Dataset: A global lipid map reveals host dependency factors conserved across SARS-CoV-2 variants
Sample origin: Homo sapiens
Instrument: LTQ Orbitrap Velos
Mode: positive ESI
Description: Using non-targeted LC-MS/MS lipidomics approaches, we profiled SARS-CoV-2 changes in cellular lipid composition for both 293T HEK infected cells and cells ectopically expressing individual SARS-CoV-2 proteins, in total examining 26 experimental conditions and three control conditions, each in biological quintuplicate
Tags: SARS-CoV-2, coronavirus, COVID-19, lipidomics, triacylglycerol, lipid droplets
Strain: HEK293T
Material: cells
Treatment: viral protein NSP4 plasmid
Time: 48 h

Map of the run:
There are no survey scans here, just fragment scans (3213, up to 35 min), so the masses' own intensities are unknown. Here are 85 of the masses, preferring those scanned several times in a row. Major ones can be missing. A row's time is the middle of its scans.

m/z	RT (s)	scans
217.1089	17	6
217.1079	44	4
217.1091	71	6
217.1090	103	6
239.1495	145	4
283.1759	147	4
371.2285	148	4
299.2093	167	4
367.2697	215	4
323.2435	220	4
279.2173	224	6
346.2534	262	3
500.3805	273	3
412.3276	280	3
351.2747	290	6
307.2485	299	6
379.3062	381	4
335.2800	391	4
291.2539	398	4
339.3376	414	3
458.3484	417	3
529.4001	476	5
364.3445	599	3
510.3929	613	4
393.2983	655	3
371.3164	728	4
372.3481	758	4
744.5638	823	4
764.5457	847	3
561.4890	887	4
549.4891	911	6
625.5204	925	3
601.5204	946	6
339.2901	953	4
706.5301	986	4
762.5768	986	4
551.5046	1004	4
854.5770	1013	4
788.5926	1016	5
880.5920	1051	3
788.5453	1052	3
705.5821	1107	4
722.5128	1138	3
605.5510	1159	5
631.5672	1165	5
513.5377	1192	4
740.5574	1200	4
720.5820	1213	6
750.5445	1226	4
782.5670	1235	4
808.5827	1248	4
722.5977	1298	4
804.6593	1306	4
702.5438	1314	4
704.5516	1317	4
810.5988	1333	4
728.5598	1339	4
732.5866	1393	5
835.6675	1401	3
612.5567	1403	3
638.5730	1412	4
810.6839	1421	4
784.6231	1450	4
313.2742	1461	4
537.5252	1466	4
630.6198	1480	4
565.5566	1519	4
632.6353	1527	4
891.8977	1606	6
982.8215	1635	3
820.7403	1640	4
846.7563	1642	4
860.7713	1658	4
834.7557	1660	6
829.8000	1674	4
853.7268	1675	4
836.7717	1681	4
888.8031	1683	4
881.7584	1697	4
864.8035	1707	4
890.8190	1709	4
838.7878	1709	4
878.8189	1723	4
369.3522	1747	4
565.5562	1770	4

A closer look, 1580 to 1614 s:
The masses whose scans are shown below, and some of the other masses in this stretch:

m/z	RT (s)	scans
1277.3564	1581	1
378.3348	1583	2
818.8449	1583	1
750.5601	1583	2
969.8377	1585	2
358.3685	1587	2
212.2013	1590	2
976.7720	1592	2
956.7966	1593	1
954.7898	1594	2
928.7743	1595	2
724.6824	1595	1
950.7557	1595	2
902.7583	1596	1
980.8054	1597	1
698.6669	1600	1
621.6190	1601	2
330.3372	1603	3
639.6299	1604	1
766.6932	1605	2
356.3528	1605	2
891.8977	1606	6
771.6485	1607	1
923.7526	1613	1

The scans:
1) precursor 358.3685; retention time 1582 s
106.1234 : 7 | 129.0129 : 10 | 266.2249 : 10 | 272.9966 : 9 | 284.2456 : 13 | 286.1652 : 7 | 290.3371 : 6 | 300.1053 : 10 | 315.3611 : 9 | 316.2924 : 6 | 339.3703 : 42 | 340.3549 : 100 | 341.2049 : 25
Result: Tentative composition C22H48NO2+.

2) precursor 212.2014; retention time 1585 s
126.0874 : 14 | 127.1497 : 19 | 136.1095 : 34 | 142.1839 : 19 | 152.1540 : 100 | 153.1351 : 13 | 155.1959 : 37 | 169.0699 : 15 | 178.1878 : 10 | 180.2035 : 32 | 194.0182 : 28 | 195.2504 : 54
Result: Tentative composition C13H26NO+. This scan alone may not settle the call. Much of the strong signal is not assigned to this ion.

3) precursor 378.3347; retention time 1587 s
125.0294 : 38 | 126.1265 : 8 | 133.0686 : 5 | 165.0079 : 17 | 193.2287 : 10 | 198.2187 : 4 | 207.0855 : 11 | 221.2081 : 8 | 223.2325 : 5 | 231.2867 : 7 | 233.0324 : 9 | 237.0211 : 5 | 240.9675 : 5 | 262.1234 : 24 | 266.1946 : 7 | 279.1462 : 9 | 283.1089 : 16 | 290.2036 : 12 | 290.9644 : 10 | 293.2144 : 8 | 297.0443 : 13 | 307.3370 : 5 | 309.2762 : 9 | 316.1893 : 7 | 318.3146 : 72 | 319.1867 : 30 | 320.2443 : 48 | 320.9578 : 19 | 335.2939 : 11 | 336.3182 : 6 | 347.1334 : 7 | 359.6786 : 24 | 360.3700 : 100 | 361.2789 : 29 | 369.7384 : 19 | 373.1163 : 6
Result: The ion is C22H45NNaO2+. Another ion of the same compound would help confirm this. Much of the strong signal is not assigned to this ion.

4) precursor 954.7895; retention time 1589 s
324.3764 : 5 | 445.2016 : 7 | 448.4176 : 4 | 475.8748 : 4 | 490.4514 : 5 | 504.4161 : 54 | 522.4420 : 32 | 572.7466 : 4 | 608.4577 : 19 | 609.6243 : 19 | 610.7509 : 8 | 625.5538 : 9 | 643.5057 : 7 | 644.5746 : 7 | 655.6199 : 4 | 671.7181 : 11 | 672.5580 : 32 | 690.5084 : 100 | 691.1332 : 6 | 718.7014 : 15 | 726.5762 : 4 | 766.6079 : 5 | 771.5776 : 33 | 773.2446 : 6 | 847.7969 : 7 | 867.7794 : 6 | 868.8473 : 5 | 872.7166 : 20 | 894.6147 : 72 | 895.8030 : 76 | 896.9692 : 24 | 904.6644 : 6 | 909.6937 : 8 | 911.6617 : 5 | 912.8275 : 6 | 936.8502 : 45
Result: Tentative composition C56H109NO8P+. Another ion of the same compound would help confirm this.

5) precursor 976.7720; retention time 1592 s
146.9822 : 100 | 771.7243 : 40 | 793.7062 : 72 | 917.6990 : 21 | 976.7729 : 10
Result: Tentatively the lipid PC 48:2 (C56H108NO8P, [M+Na]+).
Assigned peaks: 146.9822 C2H5NaO4P+ | 917.6990 C53H99NaO8P+ loss of C3H9N | 976.7729 precursor

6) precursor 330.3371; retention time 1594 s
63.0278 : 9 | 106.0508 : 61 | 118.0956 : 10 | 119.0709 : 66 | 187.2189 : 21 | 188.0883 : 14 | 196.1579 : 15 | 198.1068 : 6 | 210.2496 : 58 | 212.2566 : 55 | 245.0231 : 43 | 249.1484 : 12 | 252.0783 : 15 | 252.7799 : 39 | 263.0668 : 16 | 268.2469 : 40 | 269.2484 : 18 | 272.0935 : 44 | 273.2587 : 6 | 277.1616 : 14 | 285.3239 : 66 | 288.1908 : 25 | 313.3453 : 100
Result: Tentative composition C20H44NO2+. Much of the strong signal is not assigned to this ion.

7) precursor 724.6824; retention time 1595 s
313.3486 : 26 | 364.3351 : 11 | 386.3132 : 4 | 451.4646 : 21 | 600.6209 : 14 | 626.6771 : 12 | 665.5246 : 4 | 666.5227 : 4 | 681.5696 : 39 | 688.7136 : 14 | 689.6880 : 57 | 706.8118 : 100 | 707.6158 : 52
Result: Tentative composition C45H90NO5+. Much of the strong signal is not assigned to this ion.

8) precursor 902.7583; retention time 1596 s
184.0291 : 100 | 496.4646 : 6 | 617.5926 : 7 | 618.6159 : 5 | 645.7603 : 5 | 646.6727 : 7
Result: Tentative composition C52H105NO8P+.
Assigned peaks: 184.0291 C8H9O3P+•

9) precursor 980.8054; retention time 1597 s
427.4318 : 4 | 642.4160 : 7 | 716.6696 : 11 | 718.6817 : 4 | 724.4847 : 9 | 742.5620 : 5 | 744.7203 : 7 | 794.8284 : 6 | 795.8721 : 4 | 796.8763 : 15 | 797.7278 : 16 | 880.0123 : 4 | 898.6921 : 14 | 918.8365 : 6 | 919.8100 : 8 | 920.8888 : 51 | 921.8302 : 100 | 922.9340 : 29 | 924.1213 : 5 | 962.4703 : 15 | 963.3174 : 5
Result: Tentative composition C58H111NO8P+.

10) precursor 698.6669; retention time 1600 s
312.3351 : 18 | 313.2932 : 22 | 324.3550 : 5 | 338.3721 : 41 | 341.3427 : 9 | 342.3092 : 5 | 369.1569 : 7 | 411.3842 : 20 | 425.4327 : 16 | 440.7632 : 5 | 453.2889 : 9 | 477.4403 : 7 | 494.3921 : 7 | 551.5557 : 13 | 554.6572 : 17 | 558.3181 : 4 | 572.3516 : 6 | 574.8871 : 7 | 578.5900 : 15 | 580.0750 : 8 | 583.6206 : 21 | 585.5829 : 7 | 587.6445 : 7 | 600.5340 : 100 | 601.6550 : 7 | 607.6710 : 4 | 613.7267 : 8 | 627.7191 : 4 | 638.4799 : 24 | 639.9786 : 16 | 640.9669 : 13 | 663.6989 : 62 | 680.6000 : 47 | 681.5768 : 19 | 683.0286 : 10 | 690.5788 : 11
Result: Tentative composition C43H88NO5+. Much of the strong signal is not assigned to this ion.

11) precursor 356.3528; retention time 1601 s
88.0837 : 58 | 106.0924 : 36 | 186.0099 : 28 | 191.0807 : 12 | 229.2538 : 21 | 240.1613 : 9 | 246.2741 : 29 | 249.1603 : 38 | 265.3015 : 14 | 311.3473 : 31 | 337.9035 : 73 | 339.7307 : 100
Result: The ion is C22H46NO2+. Much of the strong signal is not assigned to this ion.

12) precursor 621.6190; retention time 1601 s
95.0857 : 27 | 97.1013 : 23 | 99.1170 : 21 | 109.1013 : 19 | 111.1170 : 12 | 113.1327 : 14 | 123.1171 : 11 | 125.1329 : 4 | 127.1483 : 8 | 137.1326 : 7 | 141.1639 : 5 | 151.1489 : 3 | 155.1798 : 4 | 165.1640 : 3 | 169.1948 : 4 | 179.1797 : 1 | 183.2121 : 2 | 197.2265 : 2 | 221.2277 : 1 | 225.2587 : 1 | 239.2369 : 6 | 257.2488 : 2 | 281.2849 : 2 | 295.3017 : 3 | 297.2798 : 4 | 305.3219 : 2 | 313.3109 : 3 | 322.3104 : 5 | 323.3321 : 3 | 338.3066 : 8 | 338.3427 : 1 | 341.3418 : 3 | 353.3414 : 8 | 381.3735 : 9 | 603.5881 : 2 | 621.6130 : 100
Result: Tentative formulas, best first: C41H81O3+ 0.83. If right, neutral C41H80O3, [M+H]+. Under C41H81O3+: fragments: 381.3735 C25H49O2+, 353.3414 C23H45O2+, 341.3418 C22H45O2+, 323.3321 C22H43O+, 313.3109 C20H41O2+, 305.3219 C22H41+, 297.2798 C19H37O2+, 281.2849 C19H37O+, 257.2488 C16H33O2+, 239.2369 C16H31O+, 225.2587 C16H33+, 221.2277 C16H29+, 197.2265 C14H29+, 183.2121 C13H27+, 179.1797 C13H23+, 169.1948 C12H25+, 165.1640 C12H21+, 155.1798 C11H23+, 151.1489 C11H19+, 141.1639 C10H21+, 137.1326 C10H17+, 127.1483 C9H19+, 125.1329 C9H17+, 123.1171 C9H15+, 113.1327 C8H17+, 111.1170 C8H15+, 109.1013 C8H13+, 99.1170 C7H15+, 97.1013 C7H13+, 95.0857 C7H11+.

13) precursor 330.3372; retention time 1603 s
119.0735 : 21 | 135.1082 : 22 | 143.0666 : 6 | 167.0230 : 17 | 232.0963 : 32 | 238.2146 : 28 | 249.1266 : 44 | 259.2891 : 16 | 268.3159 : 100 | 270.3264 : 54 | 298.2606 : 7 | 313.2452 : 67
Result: Tentative composition C20H44NO2+. Much of the strong signal is not assigned to this ion.

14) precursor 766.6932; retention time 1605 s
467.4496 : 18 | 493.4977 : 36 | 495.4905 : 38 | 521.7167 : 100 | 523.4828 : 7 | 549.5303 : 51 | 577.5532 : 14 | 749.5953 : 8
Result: Tentative composition C47H92NO6+.

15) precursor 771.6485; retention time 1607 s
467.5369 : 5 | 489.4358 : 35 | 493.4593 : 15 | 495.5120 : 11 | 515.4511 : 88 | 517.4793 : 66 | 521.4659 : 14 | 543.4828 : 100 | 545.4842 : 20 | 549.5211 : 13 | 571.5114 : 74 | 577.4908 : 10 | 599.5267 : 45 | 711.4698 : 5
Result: The ion is C47H88NaO6+. Another ion of the same compound would help confirm this.

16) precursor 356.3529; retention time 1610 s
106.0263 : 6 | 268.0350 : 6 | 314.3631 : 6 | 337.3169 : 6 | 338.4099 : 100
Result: The ion is C22H46NO2+. Much of the strong signal is not assigned to this ion.

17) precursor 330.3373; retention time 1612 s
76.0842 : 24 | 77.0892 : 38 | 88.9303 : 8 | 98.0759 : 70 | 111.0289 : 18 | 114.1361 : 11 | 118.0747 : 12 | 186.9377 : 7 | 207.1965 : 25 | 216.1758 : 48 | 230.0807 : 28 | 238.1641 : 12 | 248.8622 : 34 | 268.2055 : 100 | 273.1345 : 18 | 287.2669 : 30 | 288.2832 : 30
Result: The ion is C20H44NO2+. Much of the strong signal is not assigned to this ion.

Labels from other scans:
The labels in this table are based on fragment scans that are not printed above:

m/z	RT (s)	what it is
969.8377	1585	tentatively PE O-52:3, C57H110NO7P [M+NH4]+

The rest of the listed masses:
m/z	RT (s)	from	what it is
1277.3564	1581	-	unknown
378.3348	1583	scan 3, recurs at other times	probably C22H45NNaO2+ (the spectrum may be mixed) (perhaps background, or a peak's tail)
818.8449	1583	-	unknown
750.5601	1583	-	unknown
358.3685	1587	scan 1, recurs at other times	tentatively C22H48NO2+ (perhaps background, or a peak's tail)
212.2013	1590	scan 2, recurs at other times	tentatively C13H26NO+ (the spectrum may be mixed) (perhaps background, or a peak's tail)
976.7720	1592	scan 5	tentatively PC 48:2, C56H108NO8P [M+Na]+
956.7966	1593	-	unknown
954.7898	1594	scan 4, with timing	probably [M+H]+ of the molecule that gives 976.7720 (tentatively PC 48:2)
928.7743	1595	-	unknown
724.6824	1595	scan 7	tentatively C45H90NO5+ (the spectrum may be mixed)
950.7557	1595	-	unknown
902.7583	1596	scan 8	tentatively C52H105NO8P+
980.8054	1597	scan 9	tentatively C58H111NO8P+
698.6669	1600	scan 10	tentatively C43H88NO5+ (the spectrum may be mixed)
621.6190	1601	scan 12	unknown
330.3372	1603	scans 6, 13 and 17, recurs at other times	tentatively C20H44NO2+ (the spectrum may be mixed) (perhaps background, or a peak's tail)
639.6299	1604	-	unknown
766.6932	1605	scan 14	tentatively C47H92NO6+
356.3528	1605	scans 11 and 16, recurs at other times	probably C22H46NO2+ (the spectrum may be mixed) (perhaps background, or a peak's tail)
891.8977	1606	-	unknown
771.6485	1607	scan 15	probably C47H88NaO6+
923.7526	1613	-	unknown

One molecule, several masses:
- At 1592 s, 2 masses probably come from one molecule, tentatively PC 48:2 (C56H108NO8P): 976.7720 [M+Na]+ and 954.7898 [M+H]+.